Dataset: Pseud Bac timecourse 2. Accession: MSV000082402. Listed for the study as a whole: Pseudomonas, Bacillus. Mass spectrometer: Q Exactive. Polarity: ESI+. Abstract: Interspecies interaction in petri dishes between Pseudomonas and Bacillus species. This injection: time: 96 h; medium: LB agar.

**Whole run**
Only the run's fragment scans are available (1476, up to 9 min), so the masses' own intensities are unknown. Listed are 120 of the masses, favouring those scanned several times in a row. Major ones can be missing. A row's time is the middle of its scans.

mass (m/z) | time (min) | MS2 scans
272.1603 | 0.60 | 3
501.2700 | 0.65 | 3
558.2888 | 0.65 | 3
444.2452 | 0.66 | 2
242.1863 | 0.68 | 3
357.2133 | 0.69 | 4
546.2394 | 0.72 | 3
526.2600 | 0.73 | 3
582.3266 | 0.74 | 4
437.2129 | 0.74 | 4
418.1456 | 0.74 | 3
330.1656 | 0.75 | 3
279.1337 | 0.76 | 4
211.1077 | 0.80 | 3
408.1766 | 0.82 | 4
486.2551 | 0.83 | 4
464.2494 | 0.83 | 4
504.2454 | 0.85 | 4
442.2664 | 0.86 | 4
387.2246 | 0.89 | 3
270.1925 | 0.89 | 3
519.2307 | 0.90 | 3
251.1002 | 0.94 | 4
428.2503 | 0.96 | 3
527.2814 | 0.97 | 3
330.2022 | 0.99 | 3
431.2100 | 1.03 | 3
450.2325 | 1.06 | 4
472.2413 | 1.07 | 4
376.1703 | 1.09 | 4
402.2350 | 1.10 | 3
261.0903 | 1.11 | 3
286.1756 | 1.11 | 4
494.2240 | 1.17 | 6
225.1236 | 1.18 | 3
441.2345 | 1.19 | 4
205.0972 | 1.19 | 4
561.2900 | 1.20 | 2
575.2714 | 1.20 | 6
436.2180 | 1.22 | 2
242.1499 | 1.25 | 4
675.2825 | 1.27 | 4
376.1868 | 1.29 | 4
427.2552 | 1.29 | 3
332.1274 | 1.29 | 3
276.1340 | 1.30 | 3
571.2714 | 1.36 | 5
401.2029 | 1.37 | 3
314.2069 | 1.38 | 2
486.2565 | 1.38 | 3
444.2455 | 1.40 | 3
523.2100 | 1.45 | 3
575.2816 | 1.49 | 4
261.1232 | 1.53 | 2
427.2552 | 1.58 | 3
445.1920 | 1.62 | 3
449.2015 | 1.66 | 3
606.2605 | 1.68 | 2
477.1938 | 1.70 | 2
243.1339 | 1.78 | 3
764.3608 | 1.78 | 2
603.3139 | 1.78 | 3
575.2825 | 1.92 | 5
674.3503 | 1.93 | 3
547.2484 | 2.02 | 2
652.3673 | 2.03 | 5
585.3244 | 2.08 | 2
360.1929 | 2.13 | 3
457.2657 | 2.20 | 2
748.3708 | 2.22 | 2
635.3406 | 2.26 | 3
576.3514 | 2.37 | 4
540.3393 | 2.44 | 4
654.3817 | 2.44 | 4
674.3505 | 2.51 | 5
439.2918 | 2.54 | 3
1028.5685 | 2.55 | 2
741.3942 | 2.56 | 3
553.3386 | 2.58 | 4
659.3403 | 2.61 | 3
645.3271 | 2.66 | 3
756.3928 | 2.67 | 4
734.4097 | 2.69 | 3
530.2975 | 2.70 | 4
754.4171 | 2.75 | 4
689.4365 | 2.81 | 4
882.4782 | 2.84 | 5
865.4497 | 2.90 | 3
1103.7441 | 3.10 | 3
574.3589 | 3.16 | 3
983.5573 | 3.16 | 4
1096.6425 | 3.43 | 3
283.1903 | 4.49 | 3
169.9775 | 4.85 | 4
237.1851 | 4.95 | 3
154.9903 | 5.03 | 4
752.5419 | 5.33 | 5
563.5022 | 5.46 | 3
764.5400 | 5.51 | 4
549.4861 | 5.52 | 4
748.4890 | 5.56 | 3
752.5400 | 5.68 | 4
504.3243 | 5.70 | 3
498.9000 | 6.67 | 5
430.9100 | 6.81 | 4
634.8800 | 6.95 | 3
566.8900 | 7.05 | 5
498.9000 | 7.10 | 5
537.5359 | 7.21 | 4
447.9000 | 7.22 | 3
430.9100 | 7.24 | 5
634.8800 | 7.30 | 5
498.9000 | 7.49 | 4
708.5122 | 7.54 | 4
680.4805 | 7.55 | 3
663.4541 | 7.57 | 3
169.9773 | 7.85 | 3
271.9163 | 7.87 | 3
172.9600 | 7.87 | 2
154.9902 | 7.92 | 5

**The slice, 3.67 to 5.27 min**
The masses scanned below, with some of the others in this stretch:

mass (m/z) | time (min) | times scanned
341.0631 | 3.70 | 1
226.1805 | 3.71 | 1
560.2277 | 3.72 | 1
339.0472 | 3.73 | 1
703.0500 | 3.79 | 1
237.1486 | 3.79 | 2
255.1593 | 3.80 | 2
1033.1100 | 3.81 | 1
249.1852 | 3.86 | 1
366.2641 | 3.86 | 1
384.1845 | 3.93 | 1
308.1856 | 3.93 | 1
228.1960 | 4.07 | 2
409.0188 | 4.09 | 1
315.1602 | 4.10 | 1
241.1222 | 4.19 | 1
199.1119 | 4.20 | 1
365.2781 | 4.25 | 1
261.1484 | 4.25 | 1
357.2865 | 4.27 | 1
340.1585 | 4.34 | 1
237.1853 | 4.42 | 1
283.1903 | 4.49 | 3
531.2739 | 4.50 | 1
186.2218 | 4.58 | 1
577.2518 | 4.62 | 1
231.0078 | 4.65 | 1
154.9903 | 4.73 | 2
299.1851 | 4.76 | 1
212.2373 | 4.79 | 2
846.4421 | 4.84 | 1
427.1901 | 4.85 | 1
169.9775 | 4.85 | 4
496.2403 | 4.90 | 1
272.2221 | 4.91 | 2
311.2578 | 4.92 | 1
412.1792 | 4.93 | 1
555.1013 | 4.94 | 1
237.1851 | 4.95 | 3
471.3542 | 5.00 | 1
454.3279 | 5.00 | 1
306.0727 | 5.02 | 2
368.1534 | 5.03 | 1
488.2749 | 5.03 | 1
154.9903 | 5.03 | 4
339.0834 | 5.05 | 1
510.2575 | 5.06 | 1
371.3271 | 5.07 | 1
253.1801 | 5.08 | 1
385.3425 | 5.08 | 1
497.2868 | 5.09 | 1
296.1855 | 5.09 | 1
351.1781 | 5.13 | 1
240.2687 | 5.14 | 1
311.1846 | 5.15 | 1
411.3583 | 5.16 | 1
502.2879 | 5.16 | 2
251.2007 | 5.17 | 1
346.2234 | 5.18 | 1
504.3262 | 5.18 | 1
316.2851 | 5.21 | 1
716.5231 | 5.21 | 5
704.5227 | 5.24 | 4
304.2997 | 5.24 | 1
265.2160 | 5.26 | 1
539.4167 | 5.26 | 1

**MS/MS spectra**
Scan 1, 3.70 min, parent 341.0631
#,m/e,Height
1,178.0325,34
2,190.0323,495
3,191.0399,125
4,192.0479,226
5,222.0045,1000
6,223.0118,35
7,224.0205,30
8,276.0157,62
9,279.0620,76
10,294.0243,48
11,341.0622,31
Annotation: Likely formula C14H16N2O4S2 ([M+H]+, ion C14H17N2O4S2+). Estimated probability 0.90. Likely class: Carboxylic acids and derivatives.
Fragment ions:
- m/z 190.0323 C10H8NOS+ (loss of C4H9NO3S)
- m/z 191.0399 C10H9NOS+•
- m/z 192.0479 C10H10NOS+ (loss of C4H7NO3S)
- m/z 222.0045 C10H8NOS2+ (loss of C4H9NO3)
- m/z 276.0157 C13H10NO2S2+
- m/z 279.0620 C13H15N2OS2+ (loss of CH2O3)
- m/z 341.0622 C14H17N2O4S2+ (precursor)

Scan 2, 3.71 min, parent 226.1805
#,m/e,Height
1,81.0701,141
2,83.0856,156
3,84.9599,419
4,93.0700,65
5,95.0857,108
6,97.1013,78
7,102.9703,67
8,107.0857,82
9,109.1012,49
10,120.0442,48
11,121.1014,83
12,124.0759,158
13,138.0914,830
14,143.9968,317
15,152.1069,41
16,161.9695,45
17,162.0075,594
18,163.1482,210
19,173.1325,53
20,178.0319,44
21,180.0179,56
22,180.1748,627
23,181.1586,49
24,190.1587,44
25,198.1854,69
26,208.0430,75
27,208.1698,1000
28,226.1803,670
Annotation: Best ion formula, uncertain: C13H24NO2+. A better scan would help confirm this. Estimated probability 0.78.
Fragment ions:
- m/z 81.0701 C6H9+ (loss of C7H15NO2)
- m/z 83.0856 C6H11+ (loss of C7H13NO2)
- m/z 93.0700 C7H9+ (loss of C6H15NO2)
- m/z 95.0857 C7H11+ (loss of C6H13NO2)
- m/z 97.1013 C7H13+ (loss of C6H11NO2)
- m/z 107.0857 C8H11+ (loss of C5H13NO2)
- m/z 109.1012 C8H13+ (loss of C5H11NO2)
- m/z 121.1014 C9H13+ (loss of C4H11NO2)
- m/z 124.0759 C7H10NO+ (loss of C6H14O)
- m/z 138.0914 C8H12NO+ (loss of C5H12O)
- m/z 152.1069 C9H14NO+ (loss of C4H10O)
- m/z 163.1482 C12H19+ (loss of CH5NO2)
- m/z 173.1325 C13H17+ (loss of 2 H2O + NH3)
- m/z 180.1748 C12H22N+ (loss of CH2O2)
- m/z 181.1586 C12H21O+ (loss of CH3NO)
- m/z 190.1587 C13H20N+ (loss of 2 H2O)
- m/z 198.1854 C12H24NO+ (loss of CO)
- m/z 208.1698 C13H22NO+ (loss of H2O)
- m/z 226.1803 C13H24NO2+ (precursor)

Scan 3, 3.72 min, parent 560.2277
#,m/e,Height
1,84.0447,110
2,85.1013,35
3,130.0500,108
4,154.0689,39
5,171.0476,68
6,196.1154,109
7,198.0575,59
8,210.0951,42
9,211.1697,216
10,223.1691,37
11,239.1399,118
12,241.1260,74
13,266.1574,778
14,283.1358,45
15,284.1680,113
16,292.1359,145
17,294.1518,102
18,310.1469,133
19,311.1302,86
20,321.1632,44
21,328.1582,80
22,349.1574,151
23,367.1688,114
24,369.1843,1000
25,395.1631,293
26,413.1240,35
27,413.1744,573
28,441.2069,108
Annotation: Best ion formula, uncertain: C24H38N3O10S+. Estimated probability 0.77.
Fragment ions:
- m/z 84.0447 C4H6NO+
- m/z 130.0500 C5H8NO3+
- m/z 171.0476 C8H11O2S+
- m/z 196.1154 C11H18NS+
- m/z 198.0575 C9H12NO2S+
- m/z 210.0951 C11H16NOS+
- m/z 211.1697 C13H23O2+
- m/z 239.1399 C12H19N2O3+
- m/z 241.1260 C13H21O2S+
- m/z 266.1574 C15H24NOS+
- m/z 283.1358 C15H23O3S+
- m/z 284.1680 C15H26NO2S+
- m/z 292.1359 C16H22NO2S+
- m/z 294.1518 C16H24NO2S+
- m/z 310.1469 C16H24NO3S+
- m/z 321.1632 C17H25N2O2S+
- m/z 328.1582 C16H26NO4S+
- m/z 349.1574 C18H25N2O3S+
- m/z 367.1688 C18H27N2O4S+ (loss of C6H11NO6)
- m/z 369.1843 C18H29N2O4S+ (loss of C6H9NO6)
- m/z 395.1631 C19H27N2O5S+ (loss of C5H11NO5)
- m/z 413.1744 C19H29N2O6S+ (loss of C5H9NO4)
- m/z 441.2069 C21H33N2O6S+ (loss of C3H5NO4)

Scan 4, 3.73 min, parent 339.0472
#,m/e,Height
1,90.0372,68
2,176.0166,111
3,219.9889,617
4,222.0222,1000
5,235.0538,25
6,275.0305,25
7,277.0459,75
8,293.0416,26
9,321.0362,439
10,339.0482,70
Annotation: Best ion formula, uncertain: C14H15N2O4S2+. Estimated probability 0.61.
Fragment ions:
- m/z 90.0372 C3H8NS+
- m/z 176.0166 C9H6NOS+ (loss of C5H9NO3S)
- m/z 219.9889 C10H6NOS2+ (loss of C4H9NO3)
- m/z 222.0222 C10H8NO3S+ (loss of C4H7NOS)
- m/z 277.0459 C13H13N2OS2+ (loss of CH2O3)
- m/z 321.0362 C14H13N2O3S2+ (loss of H2O)
- m/z 339.0482 C14H15N2O4S2+ (precursor)

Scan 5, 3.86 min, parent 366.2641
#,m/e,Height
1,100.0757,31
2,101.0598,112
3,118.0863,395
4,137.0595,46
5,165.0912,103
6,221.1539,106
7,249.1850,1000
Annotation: Composition C21H36NO4+; not identified further. Estimated probability 1.00.
Fragment ions:
- m/z 101.0598 C5H9O2+
- m/z 118.0863 C5H12NO2+
- m/z 137.0595 C8H9O2+
- m/z 165.0912 C10H13O2+
- m/z 221.1539 C14H21O2+ (loss of C7H15NO2)
- m/z 249.1850 C16H25O2+ (loss of C5H11NO2)

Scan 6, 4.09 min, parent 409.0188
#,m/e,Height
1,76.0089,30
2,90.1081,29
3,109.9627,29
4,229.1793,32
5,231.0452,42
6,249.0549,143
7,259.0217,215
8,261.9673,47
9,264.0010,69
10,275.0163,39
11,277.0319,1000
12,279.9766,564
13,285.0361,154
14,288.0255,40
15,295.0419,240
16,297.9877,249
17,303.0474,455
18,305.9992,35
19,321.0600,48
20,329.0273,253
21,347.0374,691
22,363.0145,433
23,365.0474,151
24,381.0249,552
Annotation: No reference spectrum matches. No formula scored well. Neutral losses: CO to 381.0249, CH2O2 to 363.0145, C5H7NO3 to 279.9766.

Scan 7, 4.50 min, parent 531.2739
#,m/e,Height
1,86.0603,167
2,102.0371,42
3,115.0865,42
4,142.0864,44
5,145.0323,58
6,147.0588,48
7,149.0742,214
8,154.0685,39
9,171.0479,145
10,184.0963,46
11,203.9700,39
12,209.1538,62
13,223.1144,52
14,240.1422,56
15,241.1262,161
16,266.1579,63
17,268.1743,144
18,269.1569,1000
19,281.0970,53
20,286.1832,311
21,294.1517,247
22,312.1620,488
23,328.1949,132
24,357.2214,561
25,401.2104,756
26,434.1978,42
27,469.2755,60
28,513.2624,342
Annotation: Formula C25H42N2O8S ([M+H]+), rings plus double bonds: 6. No structure assigned.
Fragment ions:
- m/z 86.0603 C4H8NO+
- m/z 102.0371 C4H8NS+
- m/z 115.0865 C5H11N2O+
- m/z 142.0864 C7H12NO2+
- m/z 145.0323 C6H9O2S+
- m/z 147.0588 C5H11N2OS+
- m/z 149.0742 C5H13N2OS+
- m/z 171.0479 C8H11O2S+
- m/z 184.0963 C9H14NO3+
- m/z 209.1538 C13H21O2+
- m/z 223.1144 C13H19OS+
- m/z 240.1422 C13H22NOS+
- m/z 241.1262 C13H21O2S+
- m/z 266.1579 C15H24NOS+
- m/z 269.1569 C15H25O2S+
- m/z 281.0970 C21H13O+
- m/z 286.1832 C15H28NO2S+
- m/z 294.1517 C16H24NO2S+
- m/z 312.1620 C16H26NO3S+
- m/z 328.1949 C17H30NO3S+
- m/z 357.2214 C18H33N2O3S+ (loss of C7H10O5)
- m/z 401.2104 C19H33N2O5S+ (loss of C6H10O3)
- m/z 513.2624 C25H41N2O7S+ (loss of H2O)

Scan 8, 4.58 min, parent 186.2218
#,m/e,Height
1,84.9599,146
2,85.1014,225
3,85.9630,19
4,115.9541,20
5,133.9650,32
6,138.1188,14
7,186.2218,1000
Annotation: Composition C12H28N+; not identified further. Estimated probability 0.99.
Fragment ions:
- m/z 85.1014 C6H13+ (loss of C6H15N)
- m/z 186.2218 C12H28N+ (precursor)

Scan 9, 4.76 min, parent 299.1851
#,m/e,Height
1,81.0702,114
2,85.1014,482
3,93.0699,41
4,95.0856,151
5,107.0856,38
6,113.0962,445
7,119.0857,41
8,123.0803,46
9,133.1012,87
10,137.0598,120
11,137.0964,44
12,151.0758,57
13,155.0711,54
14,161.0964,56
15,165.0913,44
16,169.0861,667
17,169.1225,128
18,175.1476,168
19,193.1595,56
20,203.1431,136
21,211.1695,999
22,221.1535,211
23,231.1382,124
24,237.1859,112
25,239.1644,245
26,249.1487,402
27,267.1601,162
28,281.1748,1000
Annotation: Composition C16H27O5+; not identified further. Estimated probability 0.95.
Fragment ions:
- m/z 81.0702 C6H9+
- m/z 85.1014 C6H13+
- m/z 93.0699 C7H9+
- m/z 95.0856 C7H11+
- m/z 113.0962 C7H13O+ (loss of C9H14O4)
- m/z 119.0857 C9H11+ (loss of C7H16O5)
- m/z 123.0803 C8H11O+ (loss of C8H16O4)
- m/z 133.1012 C10H13+ (loss of C6H14O5)
- m/z 137.0598 C8H9O2+ (loss of C8H18O3)
- m/z 137.0964 C9H13O+ (loss of C7H14O4)
- m/z 151.0758 C9H11O2+ (loss of C7H16O3)
- m/z 155.0711 C8H11O3+ (loss of C8H16O2)
- m/z 161.0964 C11H13O+
- m/z 165.0913 C10H13O2+ (loss of C6H14O3)
- m/z 169.0861 C9H13O3+ (loss of C7H14O2)
- m/z 169.1225 C10H17O2+ (loss of C6H10O3)
- m/z 175.1476 C13H19+ (loss of C3H8O5)
- m/z 193.1595 C13H21O+ (loss of C3H6O4)
- m/z 203.1431 C14H19O+
- m/z 211.1695 C13H23O2+ (loss of C3H4O3)
- m/z 221.1535 C14H21O2+ (loss of C2H6O3)
- m/z 231.1382 C15H19O2+
- m/z 237.1859 C15H25O2+ (loss of CH2O3)
- m/z 239.1644 C14H23O3+ (loss of C2H4O2)
- m/z 249.1487 C15H21O3+
- m/z 267.1601 C15H23O4+ (loss of CH4O)
- m/z 281.1748 C16H25O4+ (loss of H2O)

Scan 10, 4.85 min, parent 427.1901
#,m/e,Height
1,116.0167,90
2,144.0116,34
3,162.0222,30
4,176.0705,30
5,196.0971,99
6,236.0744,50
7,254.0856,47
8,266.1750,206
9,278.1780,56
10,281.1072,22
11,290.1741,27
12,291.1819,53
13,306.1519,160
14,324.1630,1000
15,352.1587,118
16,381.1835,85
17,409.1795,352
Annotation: Likely formula C20H30N2O6S ([M+H]+, ion C20H31N2O6S+). Estimated probability 0.97.
Fragment ions:
- m/z 116.0167 C4H6NOS+
- m/z 196.0971 C10H14NO3+
- m/z 236.0744 C12H14NO2S+ (loss of C8H17NO4)
- m/z 254.0856 C12H16NO3S+ (loss of C8H15NO3)
- m/z 266.1750 C15H24NO3+ (loss of C5H7NO3S)
- m/z 306.1519 C17H24NO2S+ (loss of C3H7NO4)
- m/z 324.1630 C17H26NO3S+ (loss of C3H5NO3)
- m/z 352.1587 C18H26NO4S+ (loss of C2H5NO2)
- m/z 381.1835 C19H29N2O4S+ (loss of CH2O2)
- m/z 409.1795 C20H29N2O5S+ (loss of H2O)

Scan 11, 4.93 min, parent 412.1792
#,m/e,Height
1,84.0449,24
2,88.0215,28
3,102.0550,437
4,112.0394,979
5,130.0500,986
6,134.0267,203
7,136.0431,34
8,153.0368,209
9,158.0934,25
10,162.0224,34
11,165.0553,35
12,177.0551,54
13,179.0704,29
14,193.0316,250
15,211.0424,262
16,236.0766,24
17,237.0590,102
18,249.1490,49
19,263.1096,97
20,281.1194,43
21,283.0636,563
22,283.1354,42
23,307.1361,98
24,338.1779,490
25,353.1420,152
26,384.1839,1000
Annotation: Composition C20H30NO6S+; not identified further. Estimated probability 0.99.
Fragment ions:
- m/z 102.0550 C4H8NO2+
- m/z 112.0394 C5H6NO2+
- m/z 130.0500 C5H8NO3+
- m/z 134.0267 C4H8NO2S+
- m/z 153.0368 C8H9OS+
- m/z 177.0551 C10H9O3+
- m/z 193.0316 C10H9O2S+
- m/z 211.0424 C10H11O3S+
- m/z 237.0590 C12H13O3S+ (loss of C8H17NO3)
- m/z 249.1490 C15H21O3+ (loss of C5H9NO3S)
- m/z 263.1096 C15H19O2S+ (loss of C5H11NO4)
- m/z 283.0636 C13H15O5S+ (loss of C7H15NO)
- m/z 283.1354 C15H23O3S+ (loss of C5H7NO3)
- m/z 307.1361 C17H23O3S+ (loss of C3H7NO3)
- m/z 338.1779 C18H28NO3S+ (loss of C2H2O3)
- m/z 353.1420 C18H25O5S+ (loss of C2H5NO)
- m/z 384.1839 C19H30NO5S+ (loss of CO)

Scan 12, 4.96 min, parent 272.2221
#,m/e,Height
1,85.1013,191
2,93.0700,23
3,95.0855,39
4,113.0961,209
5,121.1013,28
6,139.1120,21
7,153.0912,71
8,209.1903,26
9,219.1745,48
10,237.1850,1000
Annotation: Likely formula C15H26O3 ([M+NH4]+, ion C15H30NO3+). Estimated probability 0.98.
Fragment ions:
- m/z 85.1013 C6H13+ (loss of C9H17NO3)
- m/z 113.0961 C7H13O+ (loss of C8H17NO2)
- m/z 219.1745 C15H23O+ (loss of 2 H2O + NH3)
- m/z 237.1850 C15H25O2+ (loss of H2O + NH3)

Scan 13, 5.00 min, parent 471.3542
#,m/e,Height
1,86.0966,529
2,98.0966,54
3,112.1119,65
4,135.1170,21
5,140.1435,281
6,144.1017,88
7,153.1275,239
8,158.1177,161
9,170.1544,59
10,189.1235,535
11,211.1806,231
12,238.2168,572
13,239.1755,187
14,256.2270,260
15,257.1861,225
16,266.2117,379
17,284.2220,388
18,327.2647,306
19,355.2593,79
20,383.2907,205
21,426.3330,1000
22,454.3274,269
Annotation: Composition C24H47N4O5+; not identified further. Estimated probability 0.99. Likely class: Peptidomimetics.
Fragment ions:
- m/z 86.0966 C5H12N+
- m/z 98.0966 C6H12N+
- m/z 112.1119 C7H14N+
- m/z 140.1435 C9H18N+
- m/z 144.1017 C7H14NO2+
- m/z 153.1275 C10H17O+
- m/z 158.1177 C8H16NO2+
- m/z 170.1544 C10H20NO+
- m/z 189.1235 C8H17N2O3+
- m/z 211.1806 C12H23N2O+
- m/z 238.2168 C15H28NO+
- m/z 239.1755 C13H23N2O2+
- m/z 256.2270 C15H30NO2+
- m/z 257.1861 C13H25N2O3+
- m/z 266.2117 C16H28NO2+
- m/z 284.2220 C16H30NO3+ (loss of C8H17N3O2)
- m/z 327.2647 C18H35N2O3+ (loss of C6H12N2O2)
- m/z 355.2593 C19H35N2O4+ (loss of C5H12N2O)
- m/z 383.2907 C21H39N2O4+ (loss of C3H8N2O)
- m/z 426.3330 C23H44N3O4+ (loss of CH3NO)
- m/z 454.3274 C24H44N3O5+ (loss of NH3)

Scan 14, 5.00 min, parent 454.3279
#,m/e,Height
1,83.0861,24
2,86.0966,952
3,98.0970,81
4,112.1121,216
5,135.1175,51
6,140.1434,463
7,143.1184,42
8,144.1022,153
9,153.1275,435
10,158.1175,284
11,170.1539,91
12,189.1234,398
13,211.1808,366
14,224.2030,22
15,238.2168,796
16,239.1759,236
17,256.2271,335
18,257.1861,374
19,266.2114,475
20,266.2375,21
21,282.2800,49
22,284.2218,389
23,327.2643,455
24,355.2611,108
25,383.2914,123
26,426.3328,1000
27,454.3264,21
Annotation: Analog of Xefoampeptide B (CCCCCCCC1CC(=O)NC(CC(C)C)C(=O)NC(CC(C)C)C(=O)NC(C(C)C)C(=O)O1); mass difference -42.0470, -C3H6. Ion C24H44N3O5+, neutral C24H43N3O5. Treat the relationship as a lead only.
Fragment ions:
- m/z 98.0970 C6H12N+
- m/z 112.1121 C7H14N+
- m/z 135.1175 C10H15+
- m/z 140.1434 C9H18N+
- m/z 143.1184 C7H15N2O+
- m/z 144.1022 C7H14NO2+
- m/z 153.1275 C10H17O+
- m/z 170.1539 C10H20NO+
- m/z 189.1234 C8H17N2O3+
- m/z 211.1808 C12H23N2O+
- m/z 238.2168 C15H28NO+
- m/z 239.1759 C13H23N2O2+
- m/z 256.2271 C15H30NO2+ (loss of C9H14N2O3)
- m/z 257.1861 C13H25N2O3+ (loss of C11H19NO2)
- m/z 266.2114 C16H28NO2+ (loss of C8H16N2O3)
- m/z 284.2218 C16H30NO3+ (loss of C8H14N2O2)
- m/z 355.2611 C22H33N3O+•
- m/z 383.2914 C21H39N2O4+ (loss of C3H5NO)
- m/z 426.3328 C23H44N3O4+ (loss of CO)
- m/z 454.3264 C24H44N3O5+ (precursor)

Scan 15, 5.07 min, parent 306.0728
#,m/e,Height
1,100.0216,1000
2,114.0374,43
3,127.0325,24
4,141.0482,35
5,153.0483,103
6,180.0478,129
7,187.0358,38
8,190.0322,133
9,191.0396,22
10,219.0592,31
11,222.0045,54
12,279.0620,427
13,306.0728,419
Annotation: Likely formula C14H15N3OS2 ([M+H]+, ion C14H16N3OS2+). Estimated probability 0.74.
Fragment ions:
- m/z 100.0216 C4H6NS+
- m/z 114.0374 C5H8NS+ (loss of C9H8N2OS)
- m/z 153.0483 C7H9N2S+ (loss of C7H7NOS)
- m/z 180.0478 C9H10NOS+ (loss of C5H6N2S)
- m/z 190.0322 C10H8NOS+ (loss of C4H8N2S)
- m/z 222.0045 C10H8NOS2+ (loss of C4H8N2)
- m/z 279.0620 C13H15N2OS2+ (loss of HCN)
- m/z 306.0728 C14H16N3OS2+ (precursor)
Ranked candidates for C14H15N3OS2 [M+H]+:
- 0.16 CN1C(C#N)CSC1C1CSC(c2ccccc2O)=N1 (in silico)
- 0.84 not listed

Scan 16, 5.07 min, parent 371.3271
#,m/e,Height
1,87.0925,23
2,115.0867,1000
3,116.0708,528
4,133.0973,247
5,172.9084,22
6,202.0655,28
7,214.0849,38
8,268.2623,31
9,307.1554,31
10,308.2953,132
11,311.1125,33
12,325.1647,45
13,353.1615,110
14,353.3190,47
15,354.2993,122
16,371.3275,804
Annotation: Composition C21H43N2O3+; not identified further. Estimated probability 1.00. Likely class: Carboxylic acids and derivatives.
Fragment ions:
- m/z 115.0867 C5H11N2O+
- m/z 116.0708 C5H10NO2+
- m/z 133.0973 C5H13N2O2+
- m/z 308.2953 C20H38NO+ (loss of CH5NO2)
- m/z 354.2993 C21H40NO3+ (loss of NH3)
- m/z 371.3275 C21H43N2O3+ (precursor)

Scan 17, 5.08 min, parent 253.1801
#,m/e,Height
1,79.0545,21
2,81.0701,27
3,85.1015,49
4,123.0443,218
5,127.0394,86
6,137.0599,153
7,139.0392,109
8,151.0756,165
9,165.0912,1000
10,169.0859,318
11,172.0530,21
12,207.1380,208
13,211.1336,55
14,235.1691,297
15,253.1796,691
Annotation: Likely formula C15H24O3 ([M+H]+, ion C15H25O3+). Estimated probability 0.98.
Fragment ions:
- m/z 85.1015 C6H13+ (loss of C9H12O3)
- m/z 123.0443 C7H7O2+ (loss of C8H18O)
- m/z 127.0394 C6H7O3+ (loss of C9H18)
- m/z 137.0599 C8H9O2+ (loss of C7H16O)
- m/z 139.0392 C7H7O3+ (loss of C8H18)
- m/z 151.0756 C9H11O2+ (loss of C6H14O)
- m/z 165.0912 C10H13O2+ (loss of C5H12O)
- m/z 169.0859 C9H13O3+ (loss of C6H12)
- m/z 207.1380 C13H19O2+ (loss of C2H6O)
- m/z 211.1336 C12H19O3+ (loss of C3H6)
- m/z 235.1691 C15H23O2+ (loss of H2O)
- m/z 253.1796 C15H25O3+ (precursor)

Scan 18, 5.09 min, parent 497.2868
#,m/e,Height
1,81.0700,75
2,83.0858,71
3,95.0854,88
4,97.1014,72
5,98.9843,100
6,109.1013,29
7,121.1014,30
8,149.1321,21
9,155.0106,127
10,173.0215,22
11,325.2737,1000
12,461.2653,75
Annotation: Likely formula C23H45O9P ([M+H]+, ion C23H46O9P+). Estimated probability 0.98. Likely class: Glycerophospholipids.
Fragment ions:
- m/z 81.0700 C6H9+
- m/z 83.0858 C6H11+
- m/z 95.0854 C7H11+
- m/z 97.1014 C7H13+
- m/z 98.9843 H4O4P+
- m/z 155.0106 C3H8O5P+
- m/z 325.2737 C20H37O3+ (loss of C3H9O6P)
- m/z 461.2653 C23H42O7P+ (loss of 2 H2O)

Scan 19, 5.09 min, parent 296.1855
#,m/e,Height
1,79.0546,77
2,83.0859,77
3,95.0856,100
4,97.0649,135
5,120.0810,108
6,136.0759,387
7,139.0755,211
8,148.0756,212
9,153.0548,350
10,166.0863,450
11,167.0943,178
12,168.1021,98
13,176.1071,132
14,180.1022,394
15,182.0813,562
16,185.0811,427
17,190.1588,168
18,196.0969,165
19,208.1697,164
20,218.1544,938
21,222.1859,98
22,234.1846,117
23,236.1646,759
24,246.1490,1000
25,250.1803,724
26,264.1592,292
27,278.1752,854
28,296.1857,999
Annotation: Composition C16H26NO4+; not identified further. Estimated probability 1.00.
Fragment ions:
- m/z 79.0546 C6H7+
- m/z 83.0859 C6H11+
- m/z 95.0856 C7H11+
- m/z 97.0649 C6H9O+ (loss of C10H17NO3)
- m/z 120.0810 C8H10N+ (loss of C8H16O4)
- m/z 136.0759 C8H10NO+ (loss of C8H16O3)
- m/z 139.0755 C8H11O2+ (loss of C8H15NO2)
- m/z 148.0756 C9H10NO+ (loss of C7H16O3)
- m/z 153.0548 C8H9O3+ (loss of C8H17NO)
- m/z 166.0863 C9H12NO2+ (loss of C7H14O2)
- m/z 167.0943 C9H13NO2+•
- m/z 168.1021 C9H14NO2+ (loss of C7H12O2)
- m/z 176.1071 C11H14NO+ (loss of C5H12O3)
- m/z 180.1022 C10H14NO2+ (loss of C6H12O2)
- m/z 182.0813 C9H12NO3+ (loss of C7H14O)
- m/z 185.0811 C9H13O4+ (loss of C7H13N)
- m/z 190.1588 C13H20N+ (loss of C3H6O4)
- m/z 196.0969 C10H14NO3+ (loss of C6H12O)
- m/z 208.1697 C13H22NO+ (loss of C3H4O3)
- m/z 218.1544 C14H20NO+ (loss of C2H6O3)
- m/z 222.1859 C14H24NO+ (loss of C2H2O3)
- m/z 234.1846 C15H24NO+ (loss of CH2O3)
- m/z 236.1646 C14H22NO2+ (loss of C2H4O2)
- m/z 246.1490 C15H20NO2+
- m/z 250.1803 C15H24NO2+ (loss of CH2O2)
- m/z 264.1592 C15H22NO3+ (loss of CH4O)
- m/z 278.1752 C16H24NO3+ (loss of H2O)
- m/z 296.1857 C16H26NO4+ (precursor)

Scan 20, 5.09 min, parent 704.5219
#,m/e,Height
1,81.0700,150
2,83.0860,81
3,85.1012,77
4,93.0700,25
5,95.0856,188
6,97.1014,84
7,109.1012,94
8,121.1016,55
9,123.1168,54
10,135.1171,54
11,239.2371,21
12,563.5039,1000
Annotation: phosphatidylethanolamine; PE 33:1; C38H74NO8P; [M+H]+.
Fragment ions:
- m/z 81.0700 C6H9+
- m/z 83.0860 C6H11+
- m/z 85.1012 C6H13+
- m/z 95.0856 C7H11+
- m/z 97.1014 C7H13+
- m/z 109.1012 C8H13+
- m/z 121.1016 C9H13+
- m/z 123.1168 C9H15+
- m/z 135.1171 C10H15+
- m/z 563.5039 C36H67O4+ (loss of C2H8NO4P)

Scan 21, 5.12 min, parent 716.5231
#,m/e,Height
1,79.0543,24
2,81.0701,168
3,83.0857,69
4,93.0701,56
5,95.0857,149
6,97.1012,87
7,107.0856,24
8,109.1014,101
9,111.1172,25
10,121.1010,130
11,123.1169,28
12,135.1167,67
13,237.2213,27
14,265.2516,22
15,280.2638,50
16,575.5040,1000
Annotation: [M+H]+ of PE 34:2, C39H74NO8P (rule-based lipid annotation).
Fragment ions:
- m/z 81.0701 C6H9+
- m/z 83.0857 C6H11+
- m/z 93.0701 C7H9+
- m/z 95.0857 C7H11+
- m/z 97.1012 C7H13+
- m/z 109.1014 C8H13+
- m/z 121.1010 C9H13+
- m/z 135.1167 C10H15+
- m/z 280.2638 C18H34NO+
- m/z 575.5040 C37H67O4+ (loss of C2H8NO4P)

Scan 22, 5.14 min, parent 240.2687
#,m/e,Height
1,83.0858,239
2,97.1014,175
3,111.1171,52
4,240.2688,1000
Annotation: Composition C16H34N+; not identified further. Estimated probability 1.00.
Fragment ions:
- m/z 83.0858 C6H11+ (loss of C10H23N)
- m/z 97.1014 C7H13+ (loss of C9H21N)
- m/z 111.1171 C8H15+ (loss of C8H19N)
- m/z 240.2688 C16H34N+ (precursor)

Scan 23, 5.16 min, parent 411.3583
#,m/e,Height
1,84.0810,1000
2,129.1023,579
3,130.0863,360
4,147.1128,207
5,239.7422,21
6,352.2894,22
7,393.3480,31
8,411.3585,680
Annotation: Likely formula C24H46N2O3 ([M+H]+, ion C24H47N2O3+). Estimated probability 1.00. Likely class: Carboxylic acids and derivatives.
Fragment ions:
- m/z 84.0810 C5H10N+
- m/z 129.1023 C6H13N2O+
- m/z 130.0863 C6H12NO2+
- m/z 147.1128 C6H15N2O2+
- m/z 411.3585 C24H47N2O3+ (precursor)

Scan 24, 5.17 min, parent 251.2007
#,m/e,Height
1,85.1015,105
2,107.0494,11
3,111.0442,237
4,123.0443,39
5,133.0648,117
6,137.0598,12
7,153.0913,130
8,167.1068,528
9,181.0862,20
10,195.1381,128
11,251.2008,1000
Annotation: Composition C16H27O2+; not identified further. Estimated probability 1.00.
Fragment ions:
- m/z 85.1015 C6H13+ (loss of C10H14O2)
- m/z 111.0442 C6H7O2+ (loss of C10H20)
- m/z 123.0443 C7H7O2+ (loss of C9H20)
- m/z 133.0648 C9H9O+
- m/z 153.0913 C9H13O2+ (loss of C7H14)
- m/z 167.1068 C10H15O2+ (loss of C6H12)
- m/z 195.1381 C12H19O2+ (loss of C4H8)
- m/z 251.2008 C16H27O2+ (precursor)

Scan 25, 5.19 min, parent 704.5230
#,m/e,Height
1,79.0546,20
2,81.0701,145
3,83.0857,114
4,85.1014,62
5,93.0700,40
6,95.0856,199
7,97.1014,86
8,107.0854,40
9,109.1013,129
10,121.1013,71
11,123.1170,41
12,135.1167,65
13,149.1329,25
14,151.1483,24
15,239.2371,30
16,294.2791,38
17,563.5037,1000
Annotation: [M+H]+ of PE 33:1, C38H74NO8P (rule-based lipid annotation). Only the total of carbons and double bonds is known.
Fragment ions:
- m/z 81.0701 C6H9+
- m/z 83.0857 C6H11+
- m/z 85.1014 C6H13+
- m/z 93.0700 C7H9+
- m/z 95.0856 C7H11+
- m/z 97.1014 C7H13+
- m/z 109.1013 C8H13+
- m/z 121.1013 C9H13+
- m/z 123.1170 C9H15+
- m/z 135.1167 C10H15+
- m/z 563.5037 C36H67O4+ (loss of C2H8NO4P)

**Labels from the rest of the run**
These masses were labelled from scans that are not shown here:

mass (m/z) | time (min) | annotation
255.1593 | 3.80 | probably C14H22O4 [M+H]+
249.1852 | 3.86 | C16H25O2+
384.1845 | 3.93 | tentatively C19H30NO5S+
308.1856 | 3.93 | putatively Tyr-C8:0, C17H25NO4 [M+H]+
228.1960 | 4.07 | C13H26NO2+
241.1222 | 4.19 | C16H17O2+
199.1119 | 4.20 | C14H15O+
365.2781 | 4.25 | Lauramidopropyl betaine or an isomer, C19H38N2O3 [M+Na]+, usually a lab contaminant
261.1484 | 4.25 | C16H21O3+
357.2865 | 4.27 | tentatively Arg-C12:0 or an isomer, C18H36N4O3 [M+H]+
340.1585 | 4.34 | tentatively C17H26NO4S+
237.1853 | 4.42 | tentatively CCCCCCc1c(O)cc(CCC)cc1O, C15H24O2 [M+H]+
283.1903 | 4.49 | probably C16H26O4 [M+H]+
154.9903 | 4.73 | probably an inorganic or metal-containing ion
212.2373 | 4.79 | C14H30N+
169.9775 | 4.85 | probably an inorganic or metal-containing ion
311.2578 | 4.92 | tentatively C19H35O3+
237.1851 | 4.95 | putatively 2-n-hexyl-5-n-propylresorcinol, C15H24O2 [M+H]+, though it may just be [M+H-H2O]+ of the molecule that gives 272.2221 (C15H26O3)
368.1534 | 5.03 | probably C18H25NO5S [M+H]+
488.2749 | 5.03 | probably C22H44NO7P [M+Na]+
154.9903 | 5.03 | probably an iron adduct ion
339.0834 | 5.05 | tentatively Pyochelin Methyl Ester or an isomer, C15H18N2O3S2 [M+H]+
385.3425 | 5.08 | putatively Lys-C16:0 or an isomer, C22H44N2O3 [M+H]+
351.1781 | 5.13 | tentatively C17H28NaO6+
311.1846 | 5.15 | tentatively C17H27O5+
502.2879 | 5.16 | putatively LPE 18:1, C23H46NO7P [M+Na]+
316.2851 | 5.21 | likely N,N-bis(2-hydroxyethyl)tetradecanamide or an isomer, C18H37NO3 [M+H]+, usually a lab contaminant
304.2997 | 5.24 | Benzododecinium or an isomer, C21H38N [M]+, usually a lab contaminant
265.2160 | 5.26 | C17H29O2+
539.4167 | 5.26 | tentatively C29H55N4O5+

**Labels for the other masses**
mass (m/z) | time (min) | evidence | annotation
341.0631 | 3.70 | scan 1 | probably C14H16N2O4S2 [M+H]+
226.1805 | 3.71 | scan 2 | tentatively C13H24NO2+
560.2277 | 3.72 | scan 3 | tentatively C24H38N3O10S+
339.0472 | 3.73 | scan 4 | tentatively C14H15N2O4S2+
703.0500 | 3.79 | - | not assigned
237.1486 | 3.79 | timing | probably [M+H-H2O]+ of the molecule that gives 255.1593 (C14H22O4)
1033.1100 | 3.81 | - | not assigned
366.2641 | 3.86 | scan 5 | C21H36NO4+
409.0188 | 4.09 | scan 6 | not assigned
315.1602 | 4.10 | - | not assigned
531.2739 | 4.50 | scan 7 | probably C25H42N2O8S [M+H]+
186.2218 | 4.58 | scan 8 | C12H28N+
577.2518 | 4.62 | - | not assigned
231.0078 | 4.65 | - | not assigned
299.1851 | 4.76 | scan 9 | C16H27O5+
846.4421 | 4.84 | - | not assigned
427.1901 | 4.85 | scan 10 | probably C20H30N2O6S [M+H]+
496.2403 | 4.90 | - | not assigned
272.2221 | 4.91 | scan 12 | probably C15H26O3 [M+NH4]+
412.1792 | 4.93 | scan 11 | C20H30NO6S+
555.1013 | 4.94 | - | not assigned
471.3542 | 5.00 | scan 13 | C24H47N4O5+
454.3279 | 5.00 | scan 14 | C24H44N3O5+
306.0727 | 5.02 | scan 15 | probably C14H15N3OS2 [M+H]+
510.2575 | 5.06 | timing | probably [M+2Na-H]+ of the molecule that gives 488.2749 (C22H44NO7P)
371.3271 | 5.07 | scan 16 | C21H43N2O3+
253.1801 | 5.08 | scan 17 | probably C15H24O3 [M+H]+
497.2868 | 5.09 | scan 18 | probably C23H45O9P [M+H]+
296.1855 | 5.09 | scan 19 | C16H26NO4+
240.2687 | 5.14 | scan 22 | C16H34N+
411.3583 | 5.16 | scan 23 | probably C24H46N2O3 [M+H]+
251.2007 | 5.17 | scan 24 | C16H27O2+
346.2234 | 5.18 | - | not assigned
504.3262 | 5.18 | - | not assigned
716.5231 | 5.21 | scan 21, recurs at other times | PE 34:2, C39H74NO8P [M+H]+ (perhaps background, or a peak's tail)
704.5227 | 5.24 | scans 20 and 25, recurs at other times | PE 33:1, C38H74NO8P [M+H]+ (perhaps background, or a peak's tail)

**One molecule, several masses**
- At 3.80 min, 2 masses probably come from one molecule, C14H22O4: 255.1593 [M+H]+ and 237.1486 [M+H-H2O]+.
- At 5.03 min, 2 masses probably come from one molecule, C22H44NO7P: 488.2749 [M+Na]+ and 510.2575 [M+2Na-H]+.